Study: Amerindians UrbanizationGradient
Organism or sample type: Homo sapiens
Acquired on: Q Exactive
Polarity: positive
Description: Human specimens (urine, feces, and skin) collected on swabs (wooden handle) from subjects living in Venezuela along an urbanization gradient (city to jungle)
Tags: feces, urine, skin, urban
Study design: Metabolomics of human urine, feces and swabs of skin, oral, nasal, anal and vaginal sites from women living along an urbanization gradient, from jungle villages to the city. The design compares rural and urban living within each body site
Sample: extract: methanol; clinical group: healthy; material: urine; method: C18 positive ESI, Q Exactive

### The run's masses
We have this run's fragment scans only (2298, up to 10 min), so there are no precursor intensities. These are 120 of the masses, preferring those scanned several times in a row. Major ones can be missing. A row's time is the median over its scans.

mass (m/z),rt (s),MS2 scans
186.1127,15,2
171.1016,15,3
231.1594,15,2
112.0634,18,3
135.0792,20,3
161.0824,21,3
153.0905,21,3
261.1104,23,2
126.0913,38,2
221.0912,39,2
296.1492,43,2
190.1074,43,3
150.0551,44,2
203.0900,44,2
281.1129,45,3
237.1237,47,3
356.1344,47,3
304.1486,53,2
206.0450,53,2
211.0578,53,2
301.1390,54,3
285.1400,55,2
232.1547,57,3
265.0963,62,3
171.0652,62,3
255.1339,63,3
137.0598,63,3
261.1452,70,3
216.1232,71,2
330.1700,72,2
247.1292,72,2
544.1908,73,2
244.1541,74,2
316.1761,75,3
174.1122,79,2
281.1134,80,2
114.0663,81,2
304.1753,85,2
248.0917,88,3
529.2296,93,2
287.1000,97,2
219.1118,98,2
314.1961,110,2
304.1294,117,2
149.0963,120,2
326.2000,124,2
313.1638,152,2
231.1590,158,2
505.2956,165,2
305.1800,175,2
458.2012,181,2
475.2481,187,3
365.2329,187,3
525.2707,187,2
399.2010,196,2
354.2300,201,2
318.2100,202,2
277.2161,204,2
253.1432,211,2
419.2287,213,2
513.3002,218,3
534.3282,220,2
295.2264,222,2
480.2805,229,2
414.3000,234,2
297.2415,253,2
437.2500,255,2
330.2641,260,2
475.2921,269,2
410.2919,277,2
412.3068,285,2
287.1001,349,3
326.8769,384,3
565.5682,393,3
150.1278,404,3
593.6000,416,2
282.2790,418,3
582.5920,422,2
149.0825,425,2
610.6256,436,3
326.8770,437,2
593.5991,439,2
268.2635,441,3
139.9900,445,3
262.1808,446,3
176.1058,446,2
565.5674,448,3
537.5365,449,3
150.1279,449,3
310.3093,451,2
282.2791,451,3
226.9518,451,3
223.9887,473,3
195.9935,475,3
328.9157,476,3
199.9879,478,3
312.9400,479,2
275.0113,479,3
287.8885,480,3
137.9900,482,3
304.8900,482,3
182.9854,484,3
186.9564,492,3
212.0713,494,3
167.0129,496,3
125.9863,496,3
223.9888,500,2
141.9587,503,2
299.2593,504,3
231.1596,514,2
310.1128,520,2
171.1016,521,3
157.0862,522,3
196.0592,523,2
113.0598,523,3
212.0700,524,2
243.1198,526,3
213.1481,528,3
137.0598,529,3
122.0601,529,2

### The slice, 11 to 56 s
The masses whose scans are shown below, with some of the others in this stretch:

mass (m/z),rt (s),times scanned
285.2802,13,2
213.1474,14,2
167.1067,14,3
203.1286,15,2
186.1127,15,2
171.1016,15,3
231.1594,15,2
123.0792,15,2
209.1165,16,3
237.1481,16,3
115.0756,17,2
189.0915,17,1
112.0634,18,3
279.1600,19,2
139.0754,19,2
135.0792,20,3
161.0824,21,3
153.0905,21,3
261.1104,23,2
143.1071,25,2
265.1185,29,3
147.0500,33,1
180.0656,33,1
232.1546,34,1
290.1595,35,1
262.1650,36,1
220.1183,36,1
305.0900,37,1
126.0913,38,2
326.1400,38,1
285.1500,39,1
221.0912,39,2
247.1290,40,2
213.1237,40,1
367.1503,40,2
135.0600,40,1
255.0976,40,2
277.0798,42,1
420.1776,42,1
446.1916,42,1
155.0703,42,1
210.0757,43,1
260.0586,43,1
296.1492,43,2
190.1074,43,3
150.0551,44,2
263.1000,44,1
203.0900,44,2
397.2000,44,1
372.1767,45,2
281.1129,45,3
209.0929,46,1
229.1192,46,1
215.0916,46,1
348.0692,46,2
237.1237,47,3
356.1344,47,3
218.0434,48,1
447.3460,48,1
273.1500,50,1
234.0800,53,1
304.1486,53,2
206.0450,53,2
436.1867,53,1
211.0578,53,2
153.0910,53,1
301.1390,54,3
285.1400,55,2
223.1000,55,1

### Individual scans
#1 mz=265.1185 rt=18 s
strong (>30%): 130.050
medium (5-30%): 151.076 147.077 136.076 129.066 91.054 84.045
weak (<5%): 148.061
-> Level 2: Phenylacetylglutamine | C13H16N2O4 | [M+H]+ | NC(=O)CCC(NC(=O)Cc1ccccc1)C(=O)O A positional isomer or stereoisomer could give the same spectrum.
Peak assignments: 84.045 C4H6NO+ loss of C9H11NO3; 91.054 C7H7+ benzyl/tropylium; 129.066 C5H9N2O2+ loss of C8H8O2; 130.050 C5H8NO3+ from *C(CCC(N)=O)C(=O)O; 136.076 C8H10NO+ from *NC(=O)Cc1ccccc1; 147.077 C5H11N2O3+ from *NC(CCC(N)=O)C(=O)O

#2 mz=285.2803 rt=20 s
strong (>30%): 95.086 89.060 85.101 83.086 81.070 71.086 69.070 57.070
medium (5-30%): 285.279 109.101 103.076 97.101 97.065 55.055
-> The ion is C18H37O2+.
Peak assignments: 55.055 C4H7+; 57.070 C4H9+; 69.070 C5H9+; 71.086 C5H11+; 81.070 C6H9+; 83.086 C6H11+; 85.101 C6H13+; 95.086 C7H11+; 97.065 C6H9O+; 97.101 C7H13+ loss of C11H24O2; 103.076 C5H11O2+ loss of C13H26; 109.101 C8H13+; 285.279 C18H37O2+ precursor

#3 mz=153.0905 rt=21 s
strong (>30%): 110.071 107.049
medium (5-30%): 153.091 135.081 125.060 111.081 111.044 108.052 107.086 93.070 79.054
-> The ion is C9H13O2+.
Peak assignments: 79.054 C6H7+ loss of C3H6O2; 93.070 C7H9+ loss of C2H4O2; 107.049 C7H7O+ loss of C2H6O; 107.086 C8H11+ loss of CH2O2; 111.044 C6H7O2+ loss of C3H6; 111.081 C7H11O+ loss of C2H2O; 125.060 C7H9O2+ loss of C2H4; 135.081 C9H11O+ loss of H2O; 153.091 C9H13O2+ precursor

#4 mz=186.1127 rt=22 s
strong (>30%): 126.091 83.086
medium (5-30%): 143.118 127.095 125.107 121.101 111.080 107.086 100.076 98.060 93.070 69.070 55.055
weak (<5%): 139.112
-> The ion is C9H16NO3+.
Peak assignments: 55.055 C4H7+ loss of C5H9NO3; 69.070 C5H9+ loss of C4H7NO3; 83.086 C6H11+ loss of C3H5NO3; 93.070 C7H9+ loss of C2H7NO3; 98.060 C5H8NO+ loss of C4H8O2; 100.076 C5H10NO+ loss of C4H6O2; 107.086 C8H11+ loss of CH5NO3; 111.080 C7H11O+ loss of C2H5NO2; 126.091 C7H12NO+ loss of C2H4O2

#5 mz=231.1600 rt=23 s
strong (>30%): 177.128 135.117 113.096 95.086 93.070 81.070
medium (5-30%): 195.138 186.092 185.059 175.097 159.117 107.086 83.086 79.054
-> Best ion formula, uncertain: C12H23O4+.
Peak assignments: 79.054 C6H7+; 81.070 C6H9+ loss of C6H14O4; 83.086 C6H11+ loss of C6H12O4; 93.070 C7H9+; 95.086 C7H11+ loss of C5H12O4; 107.086 C8H11+; 113.096 C7H13O+ loss of C5H10O3; 135.117 C10H15+; 159.117 C12H15+; 175.097 C8H15O4+ loss of C4H8; 177.128 C12H17O+ loss of 3 H2O; 195.138 C12H19O2+ loss of 2 H2O

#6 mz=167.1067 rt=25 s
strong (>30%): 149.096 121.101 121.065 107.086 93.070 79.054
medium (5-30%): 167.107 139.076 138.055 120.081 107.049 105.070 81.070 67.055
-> The ion is best explained as C10H15O2+.
Peak assignments: 67.055 C5H7+ loss of C5H8O2; 79.054 C6H7+ loss of C4H8O2; 81.070 C6H9+ loss of C4H6O2; 93.070 C7H9+ loss of C3H6O2; 105.070 C8H9+ loss of C2H6O2; 107.049 C7H7O+ loss of C3H8O; 107.086 C8H11+ loss of C2H4O2; 121.065 C8H9O+ loss of C2H6O; 121.101 C9H13+ loss of CH2O2; 139.076 C8H11O2+ loss of C2H4; 149.096 C10H13O+ loss of H2O; 167.107 C10H15O2+ precursor

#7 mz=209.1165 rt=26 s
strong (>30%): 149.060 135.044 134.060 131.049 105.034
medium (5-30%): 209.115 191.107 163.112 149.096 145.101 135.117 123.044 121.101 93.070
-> The ion is C12H17O3+.
Peak assignments: 93.070 C7H9+ loss of C5H8O3; 105.034 C7H5O+ loss of C5H12O2; 121.101 C9H13+ loss of C3H4O3; 123.044 C7H7O2+ loss of C5H10O; 131.049 C9H7O+; 135.044 C8H7O2+ loss of C4H10O; 135.117 C10H15+ loss of C2H2O3; 145.101 C11H13+ loss of CH2O2 + H2O; 149.060 C9H9O2+ loss of C3H8O; 149.096 C10H13O+ loss of C2H4O2; 163.112 C11H15O+ loss of CH2O2; 191.107 C12H15O2+ loss of H2O; 209.115 C12H17O3+ precursor

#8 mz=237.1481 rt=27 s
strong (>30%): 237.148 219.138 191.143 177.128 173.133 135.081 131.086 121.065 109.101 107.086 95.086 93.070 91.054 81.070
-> Level 3: related to the [M+H]+ ion of 8-[3-oxo-2-[(E)-pent-2-enyl]cyclopenten-1-yl]octanoic acid, CCC=CCC1=C(CCCCCCCC(=O)O)CCC1=O, with -C4H8 (-56.0626 Da). Formula C14H20O3, [M+H]+. The link is tentative.
Peak assignments: 81.070 C6H9+ loss of C8H12O3; 91.054 C7H7+ loss of C7H14O3; 93.070 C7H9+ loss of C7H12O3; 95.086 C7H11+ loss of C7H10O3; 107.086 C8H11+ loss of C6H10O3; 109.101 C8H13+ loss of C6H8O3; 121.065 C8H9O+ loss of C6H12O2; 131.086 C10H11+ loss of C4H10O3; 135.081 C9H11O+ loss of C5H10O2; 173.133 C13H17+ loss of CH2O2 + H2O; 177.128 C12H17O+ loss of C2H4O2; 191.143 C13H19O+ loss of CH2O2; 219.138 C14H19O2+ loss of H2O; 237.148 C14H21O3+ precursor

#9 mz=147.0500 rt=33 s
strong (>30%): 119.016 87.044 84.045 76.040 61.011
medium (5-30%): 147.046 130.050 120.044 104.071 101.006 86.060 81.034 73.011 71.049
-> Low-mass fragments fit 76.040 C2H6NO2+.

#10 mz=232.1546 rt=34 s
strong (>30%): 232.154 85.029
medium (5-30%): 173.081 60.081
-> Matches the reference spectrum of CAR 4:0: C11H22NO4, ion [M]+. The spectrum gives chain length, not branching or attachment site.
Peak assignments: 60.081 C3H10N+ loss of C8H12O4; 85.029 C4H5O2+ loss of C7H17NO2; 173.081 C8H13O4+ loss of C3H9N; 232.154 C11H22NO4+ precursor

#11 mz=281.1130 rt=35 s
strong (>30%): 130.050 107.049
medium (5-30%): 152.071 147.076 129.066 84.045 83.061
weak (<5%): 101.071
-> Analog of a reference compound (NC(=O)CCC(NC(=O)CCc1ccccc1)C(=O)O); mass difference +1.9793, +O -CH2. Ion C13H17N2O5+, neutral C13H16N2O5.
Peak assignments: 83.061 C4H7N2+ loss of C9H10O5; 84.045 C4H6NO+ loss of C9H11NO4; 101.071 C4H9N2O+ loss of C9H8O4; 107.049 C7H7O+ loss of C6H10N2O4; 129.066 C5H9N2O2+ loss of C8H8O3; 130.050 C5H8NO3+ loss of C8H9NO2; 147.076 C5H11N2O3+ loss of C8H6O2; 152.071 C8H10NO2+ loss of C5H7NO3

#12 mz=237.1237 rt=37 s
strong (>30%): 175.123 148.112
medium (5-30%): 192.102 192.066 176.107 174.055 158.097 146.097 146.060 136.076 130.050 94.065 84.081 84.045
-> The ion is C12H17N2O3+.
Candidates for C12H18N2O4 [M+H-H2O]+, with the chance of each: pyrraline, NC(CCCCn1c(C=O)ccc1CO)C(=O)O 0.25; other 0.75
Peak assignments: 84.045 C4H6NO+ loss of C8H11NO2; 84.081 C5H10N+ loss of C7H7NO3; 94.065 C6H8N+ loss of C6H9NO3; 130.050 C5H8NO3+ loss of C7H9N; 136.076 C8H10NO+ loss of C4H7NO2; 146.060 C9H8NO+ loss of C3H9NO2; 146.097 C10H12N+ loss of C2H5NO3; 148.112 C10H14N+ loss of C2H3NO3; 158.097 C11H12N+ loss of CH5NO3; 174.055 C10H8NO2+; 175.123 C11H15N2+ loss of CH2O3; 176.107 C11H14NO+ loss of CH3NO2; 192.066 C10H10NO3+ loss of C2H7N; 192.102 C11H14NO2+ loss of CH3NO

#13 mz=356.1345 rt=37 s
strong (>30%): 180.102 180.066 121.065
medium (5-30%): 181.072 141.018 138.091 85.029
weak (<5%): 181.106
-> C16H22NO8+; most likely C16H21NO8 as [M+H]+. No structure assigned.
Candidates for C16H21NO8 [M+H]+, with the chance of each: CC(=O)NCCc1ccc(OC2OC(C(=O)O)C(O)C(O)C2O)cc1 (in silico) 0.21; other 0.79
Peak assignments: 85.029 C4H5O2+; 121.065 C8H9O+; 138.091 C8H12NO+; 141.018 C6H5O4+; 180.066 C9H10NO3+ loss of C7H12O5; 180.102 C10H14NO2+ loss of C6H8O6

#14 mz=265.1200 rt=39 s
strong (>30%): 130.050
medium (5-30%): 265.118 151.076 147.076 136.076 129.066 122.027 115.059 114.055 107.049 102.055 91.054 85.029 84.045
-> Tentative: Phenylacetylglutamine (C13H16N2O4, [M+H]+), c1(CC(=O)NC(CCC(N)=O)C(=O)O)ccccc1, or a close isomer.
Peak assignments: 84.045 C4H6NO+ loss of C9H11NO3; 91.054 C7H7+ loss of C6H10N2O4; 102.055 C4H8NO2+ loss of C9H9NO2; 129.066 C5H9N2O2+ loss of C8H8O2; 130.050 C5H8NO3+ loss of C8H9NO; 136.076 C8H10NO+ loss of C5H7NO3; 147.076 C5H11N2O3+ loss of C8H6O; 265.118 C13H17N2O4+ precursor

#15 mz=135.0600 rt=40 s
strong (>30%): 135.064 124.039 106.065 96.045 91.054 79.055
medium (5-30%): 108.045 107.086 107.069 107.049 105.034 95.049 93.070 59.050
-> Low-mass fragments fit 59.050 C3H7O+.

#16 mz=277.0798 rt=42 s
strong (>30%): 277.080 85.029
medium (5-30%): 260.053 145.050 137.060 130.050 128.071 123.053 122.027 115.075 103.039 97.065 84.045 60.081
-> Tentatively Cc1occc1C(=O)NC(CCC(N)=O)C(=O)O or a related isomer (C11H14N2O5, [M+Na]+). Class: Carboxylic acids and derivatives.
Candidates for C11H14N2O5 [M+Na]+, with the chance of each: Cc1occc1C(=O)NC(CCC(N)=O)C(=O)O 0.40; other 0.60
Peak assignments: 60.081 C3H10N+; 84.045 C4H6NO+ loss of C7H8NNaO4; 85.029 C4H5O2+ loss of C7H9N2NaO3; 97.065 C6H9O+ loss of C5H5N2NaO4; 103.039 C4H7O3+ loss of C7H7N2NaO2; 115.075 C6H11O2+ loss of C5H3N2NaO3; 123.053 C4H8N2NaO+ loss of C7H6O4; 128.071 C6H10NO2+ loss of C5H4NNaO3; 130.050 C5H8NO3+ loss of C6H6NNaO2; 137.060 C8H9O2+ loss of C3H5N2NaO3; 145.050 C6H9O4+ loss of C5H5N2NaO; 260.053 C11H11NNaO5+ loss of NH3; 277.080 C11H14N2NaO5+ precursor

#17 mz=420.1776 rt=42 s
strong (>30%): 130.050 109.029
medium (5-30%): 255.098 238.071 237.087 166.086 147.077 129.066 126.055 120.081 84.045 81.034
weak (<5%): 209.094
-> Best ion formula, uncertain: C20H26N3O7+.
Peak assignments: 81.034 C5H5O+; 84.045 C4H6NO+; 109.029 C6H5O2+; 120.081 C8H10N+; 126.055 C6H8NO2+; 129.066 C5H9N2O2+; 130.050 C5H8NO3+; 147.077 C5H11N2O3+; 166.086 C9H12NO2+; 209.094 C10H13N2O3+; 237.087 C11H13N2O4+ loss of C9H13NO3; 238.071 C11H12NO5+ loss of C9H14N2O2; 255.098 C11H15N2O5+ loss of C9H11NO2

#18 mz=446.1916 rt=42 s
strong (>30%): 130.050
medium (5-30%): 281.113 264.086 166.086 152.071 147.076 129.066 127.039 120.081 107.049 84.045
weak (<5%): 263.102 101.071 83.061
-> Best ion formula, uncertain: C22H28N3O7+.
Peak assignments: 83.061 C4H7N2+; 84.045 C4H6NO+; 101.071 C4H9N2O+; 107.049 C7H7O+; 120.081 C8H10N+; 127.039 C6H7O3+; 129.066 C5H9N2O2+; 130.050 C5H8NO3+; 147.076 C5H11N2O3+; 152.071 C8H10NO2+; 166.086 C9H12NO2+; 263.102 C13H15N2O4+ loss of C9H13NO3; 264.086 C13H14NO5+ loss of C9H14N2O2; 281.113 C13H17N2O5+ loss of C9H11NO2

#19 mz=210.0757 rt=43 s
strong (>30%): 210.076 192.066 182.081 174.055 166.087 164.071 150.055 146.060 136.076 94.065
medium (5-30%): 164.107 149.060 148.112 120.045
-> C10H12NO4+; most likely C10H11NO4 as [M+H]+. No structure assigned.
Candidates for C10H11NO4 [M+H]+, with the chance of each: Nc1ccccc1C(=O)CC(O)C(=O)O (in silico) 0.12; other 0.88
Peak assignments: 94.065 C6H8N+ loss of C4H4O4; 120.045 C7H6NO+ loss of C3H6O3; 136.076 C8H10NO+ loss of C2H2O3; 146.060 C9H8NO+ loss of CH2O2 + H2O; 149.060 C9H9O2+ loss of CH3NO2; 150.055 C8H8NO2+ loss of C2H4O2; 164.071 C9H10NO2+ loss of CH2O2; 166.087 C9H12NO2+ loss of CO2; 174.055 C10H8NO2+ loss of 2 H2O; 182.081 C9H12NO3+ loss of CO; 192.066 C10H10NO3+ loss of H2O; 210.076 C10H12NO4+ precursor

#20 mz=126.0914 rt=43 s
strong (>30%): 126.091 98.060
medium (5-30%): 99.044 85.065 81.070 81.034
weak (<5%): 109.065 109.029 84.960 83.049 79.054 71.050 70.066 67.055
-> The ion is C7H12NO+. May be an in-source fragment.
Peak assignments: 67.055 C5H7+ loss of C2H5NO; 70.066 C4H8N+ loss of C3H4O; 71.050 C4H7O+ loss of C3H5N; 79.054 C6H7+ loss of CH5NO; 81.034 C5H5O+ loss of C2H7N; 81.070 C6H9+ loss of CH3NO; 83.049 C5H7O+ loss of C2H5N; 85.065 C5H9O+ loss of C2H3N; 98.060 C5H8NO+ loss of C2H4; 109.065 C7H9O+ loss of NH3; 126.091 C7H12NO+ precursor

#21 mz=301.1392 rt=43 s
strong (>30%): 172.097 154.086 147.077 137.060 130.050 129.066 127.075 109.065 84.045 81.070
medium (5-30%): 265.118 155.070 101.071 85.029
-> C13H21N2O6+; most likely C13H20N2O6 as [M+H]+. No structure assigned.
Peak assignments: 81.070 C6H9+; 84.045 C4H6NO+; 85.029 C4H5O2+; 101.071 C4H9N2O+; 109.065 C7H9O+ loss of C6H12N2O5; 127.075 C7H11O2+ loss of C6H10N2O4; 129.066 C5H9N2O2+ loss of C8H12O4; 130.050 C5H8NO3+ loss of C8H13NO3; 137.060 C8H9O2+ loss of C5H12N2O4; 147.077 C5H11N2O3+ loss of C8H10O3; 154.086 C8H12NO2+ loss of C5H9NO4; 155.070 C8H11O3+ loss of C5H10N2O3; 172.097 C8H14NO3+ loss of C5H7NO3; 265.118 C13H17N2O4+ loss of 2 H2O

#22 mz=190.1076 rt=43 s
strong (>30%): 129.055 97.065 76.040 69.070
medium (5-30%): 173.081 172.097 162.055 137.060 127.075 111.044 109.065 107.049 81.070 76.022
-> The ion is C8H16NO4+.
Peak assignments: 69.070 C5H9+ loss of C3H7NO4; 76.040 C2H6NO2+ loss of C6H10O2; 81.070 C6H9+ loss of C2H7NO4; 97.065 C6H9O+ loss of C2H7NO3; 107.049 C7H7O+; 109.065 C7H9O+; 111.044 C6H7O2+; 127.075 C7H11O2+ loss of CH5NO2; 129.055 C6H9O3+ loss of C2H7NO; 137.060 C8H9O2+ loss of 2 H2O + NH3; 172.097 C8H14NO3+ loss of H2O; 173.081 C8H13O4+ loss of NH3

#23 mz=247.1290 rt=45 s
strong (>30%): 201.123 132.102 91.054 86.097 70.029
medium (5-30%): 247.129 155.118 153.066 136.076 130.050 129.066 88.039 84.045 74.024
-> C10H19N2O5+; most likely C10H18N2O5 as [M+H]+. No structure assigned.
Candidates for C10H18N2O5 [M+H]+, with the chance of each: Asp-Ile, CCC(C)C(NC(=O)C(N)CC(=O)O)C(=O)O 0.07; beta-Asp-Ile, CCC(C)C(NC(=O)CC(N)C(=O)O)C(=O)O 0.03; beta-Aspartylleucine, CC(C)CC(NC(=O)CC(N)C(=O)O)C(=O)O 0.03; other 0.87
Peak assignments: 70.029 C3H4NO+ loss of C7H15NO4; 74.024 C2H4NO2+ loss of C8H15NO3; 84.045 C4H6NO+ loss of C6H13NO4; 86.097 C5H12N+ loss of C5H7NO5; 88.039 C3H6NO2+ loss of C7H13NO3; 91.054 C7H7+; 129.066 C5H9N2O2+ loss of C5H10O3; 130.050 C5H8NO3+ loss of C5H11NO2; 132.102 C6H14NO2+ loss of C4H5NO3; 136.076 C8H10NO+; 153.066 C7H9N2O2+; 155.118 C8H15N2O+ loss of C2H4O4; 201.123 C9H17N2O3+ loss of CH2O2; 247.129 C10H19N2O5+ precursor

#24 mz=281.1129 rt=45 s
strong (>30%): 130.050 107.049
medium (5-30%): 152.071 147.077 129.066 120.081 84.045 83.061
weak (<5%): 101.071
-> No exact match. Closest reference: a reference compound, NC(=O)CCC(NC(=O)CCc1ccccc1)C(=O)O ([M+H]+ 279.1339), shifted by +1.9793 (+O -CH2). That gives C13H16N2O5 ([M+H]+).
Peak assignments: 83.061 C4H7N2+ loss of C9H10O5; 84.045 C4H6NO+ loss of C9H11NO4; 101.071 C4H9N2O+ loss of C9H8O4; 107.049 C7H7O+ loss of C6H10N2O4; 129.066 C5H9N2O2+ loss of C8H8O3; 130.050 C5H8NO3+ loss of C8H9NO2; 147.077 C5H11N2O3+ loss of C8H6O2; 152.071 C8H10NO2+ loss of C5H7NO3

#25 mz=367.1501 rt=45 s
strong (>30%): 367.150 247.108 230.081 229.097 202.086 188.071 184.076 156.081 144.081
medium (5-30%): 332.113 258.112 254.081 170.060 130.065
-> Formula C17H22N2O7 ([M+H]+), rings plus double bonds: 8. No structure assigned.
Peak assignments: 130.065 C9H8N+; 144.081 C10H10N+; 156.081 C11H10N+; 170.060 C11H8NO+ loss of C6H15NO6; 184.076 C12H10NO+ loss of C5H13NO6; 188.071 C11H10NO2+ loss of C6H13NO5; 202.086 C12H12NO2+ loss of C5H11NO5; 229.097 C13H13N2O2+ loss of C4H10O5; 230.081 C13H12NO3+ loss of C4H11NO4; 247.108 C13H15N2O3+ loss of C4H8O4; 254.081 C15H12NO3+; 258.112 C15H16NO3+ loss of C2H7NO4; 332.113 C17H18NO6+ loss of H2O + NH3; 367.150 C17H23N2O7+ precursor

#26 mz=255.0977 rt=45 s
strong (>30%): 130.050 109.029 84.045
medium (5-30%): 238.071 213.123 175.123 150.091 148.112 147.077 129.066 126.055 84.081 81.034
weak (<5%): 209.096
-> Elutes with scan 16, and together they fit one molecule, C11H14N2O5, as [M+Na]+ there and [M+H]+ here. The ion is then C11H15N2O5+.
Peak assignments: 81.034 C5H5O+ loss of C6H10N2O4; 84.045 C4H6NO+ loss of C7H9NO4; 109.029 C6H5O2+ loss of C5H10N2O3; 126.055 C6H8NO2+ loss of C5H7NO3; 129.066 C5H9N2O2+ loss of C6H6O3; 130.050 C5H8NO3+ loss of C6H7NO2; 147.077 C5H11N2O3+ loss of C6H4O2; 238.071 C11H12NO5+ loss of NH3

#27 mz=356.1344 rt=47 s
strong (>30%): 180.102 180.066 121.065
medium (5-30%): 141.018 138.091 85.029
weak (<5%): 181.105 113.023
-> C16H22NO8+; most likely C16H21NO8 as [M+H]+. No structure assigned.
Candidates for C16H21NO8 [M+H]+, with the chance of each: CC(=O)NCCc1ccc(OC2OC(C(=O)O)C(O)C(O)C2O)cc1 (in silico) 0.21; other 0.79
Peak assignments: 85.029 C4H5O2+; 113.023 C5H5O3+; 121.065 C8H9O+; 138.091 C8H12NO+; 141.018 C6H5O4+; 180.066 C9H10NO3+ loss of C7H12O5; 180.102 C10H14NO2+ loss of C6H8O6

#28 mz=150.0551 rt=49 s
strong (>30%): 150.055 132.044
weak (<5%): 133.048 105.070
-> The ion is C8H8NO2+. May be an in-source fragment.
Peak assignments: 132.044 C8H6NO+ loss of H2O; 150.055 C8H8NO2+ precursor

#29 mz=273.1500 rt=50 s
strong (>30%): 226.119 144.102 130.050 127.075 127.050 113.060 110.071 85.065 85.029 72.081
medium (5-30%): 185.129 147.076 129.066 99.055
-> Low-mass fragments fit 85.065 C5H9O+, 85.029 C4H5O2+, 72.081 C4H10N+.

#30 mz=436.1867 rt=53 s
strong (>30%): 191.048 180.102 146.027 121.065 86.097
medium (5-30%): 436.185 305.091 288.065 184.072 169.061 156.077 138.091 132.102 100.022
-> Low-mass fragments fit 132.102 C6H14NO2+, 86.097 C5H12N+. Ranked ion formulas (unconfirmed): C17H31N3O8P+ 0.11.

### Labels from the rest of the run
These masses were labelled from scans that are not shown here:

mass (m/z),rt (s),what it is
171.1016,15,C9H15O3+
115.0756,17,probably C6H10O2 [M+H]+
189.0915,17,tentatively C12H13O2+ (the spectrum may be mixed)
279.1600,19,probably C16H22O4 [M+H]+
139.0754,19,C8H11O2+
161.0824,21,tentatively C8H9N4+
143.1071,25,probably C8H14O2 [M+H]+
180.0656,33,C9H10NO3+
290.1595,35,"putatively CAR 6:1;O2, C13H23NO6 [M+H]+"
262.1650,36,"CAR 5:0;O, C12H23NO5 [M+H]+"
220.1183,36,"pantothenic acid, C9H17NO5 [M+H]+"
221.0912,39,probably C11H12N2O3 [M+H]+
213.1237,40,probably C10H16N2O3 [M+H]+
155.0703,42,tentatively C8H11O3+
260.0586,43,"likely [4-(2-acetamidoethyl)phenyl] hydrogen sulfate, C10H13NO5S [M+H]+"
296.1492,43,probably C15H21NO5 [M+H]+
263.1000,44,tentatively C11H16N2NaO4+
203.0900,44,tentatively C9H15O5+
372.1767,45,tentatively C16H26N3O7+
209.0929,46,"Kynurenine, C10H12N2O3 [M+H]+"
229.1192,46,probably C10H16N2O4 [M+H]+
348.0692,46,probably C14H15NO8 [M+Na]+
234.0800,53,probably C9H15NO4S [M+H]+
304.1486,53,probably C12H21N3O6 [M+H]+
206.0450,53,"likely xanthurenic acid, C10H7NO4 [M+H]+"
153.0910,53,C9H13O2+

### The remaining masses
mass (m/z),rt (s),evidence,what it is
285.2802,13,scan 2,C18H37O2+
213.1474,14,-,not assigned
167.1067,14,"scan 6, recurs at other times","C10H15O2+ (perhaps background, or a peak's tail)"
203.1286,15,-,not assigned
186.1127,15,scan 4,C9H16NO3+
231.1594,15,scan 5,tentatively C12H23O4+
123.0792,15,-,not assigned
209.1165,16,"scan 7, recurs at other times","C12H17O3+ (perhaps background, or a peak's tail)"
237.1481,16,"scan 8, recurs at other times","probably C14H20O3 [M+H]+ (perhaps background, or a peak's tail)"
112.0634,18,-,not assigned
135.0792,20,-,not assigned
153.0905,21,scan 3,C9H13O2+
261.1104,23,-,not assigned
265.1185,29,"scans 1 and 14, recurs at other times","putatively Phenylacetylglutamine, C13H16N2O4 [M+H]+ (perhaps background, or a peak's tail)"
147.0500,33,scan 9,not assigned
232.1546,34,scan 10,"putatively CAR 4:0, C11H22NO4 [M]+"
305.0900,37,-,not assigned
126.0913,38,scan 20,C7H12NO+
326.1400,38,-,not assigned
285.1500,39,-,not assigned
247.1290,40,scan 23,probably C10H18N2O5 [M+H]+
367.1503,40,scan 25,probably C17H22N2O7 [M+H]+
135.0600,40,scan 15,not assigned
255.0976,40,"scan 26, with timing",probably [M+H]+ of the molecule that gives 277.0798 (tentatively Cc1occc1C(=O)NC(CCC(N)=O)C(=O)O or an isomer)
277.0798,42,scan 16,"tentatively Cc1occc1C(=O)NC(CCC(N)=O)C(=O)O or an isomer, C11H14N2O5 [M+Na]+"
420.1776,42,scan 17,tentatively C20H26N3O7+
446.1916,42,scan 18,tentatively C22H28N3O7+
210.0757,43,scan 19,probably C10H11NO4 [M+H]+
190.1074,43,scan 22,C8H16NO4+
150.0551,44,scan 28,C8H8NO2+
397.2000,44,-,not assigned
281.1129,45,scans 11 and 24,probably C13H16N2O5 [M+H]+
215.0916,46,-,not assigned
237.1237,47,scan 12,C12H17N2O3+
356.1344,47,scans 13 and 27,probably C16H21NO8 [M+H]+
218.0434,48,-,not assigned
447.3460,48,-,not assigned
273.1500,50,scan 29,not assigned
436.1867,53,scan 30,not assigned
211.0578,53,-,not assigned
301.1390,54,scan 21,probably C13H20N2O6 [M+H]+
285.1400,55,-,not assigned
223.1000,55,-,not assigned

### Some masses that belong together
- At 42 s, 2 masses probably come from one molecule, tentatively Cc1occc1C(=O)NC(CCC(N)=O)C(=O)O or an isomer (C11H14N2O5): 277.0798 [M+Na]+ and 255.0976 [M+H]+.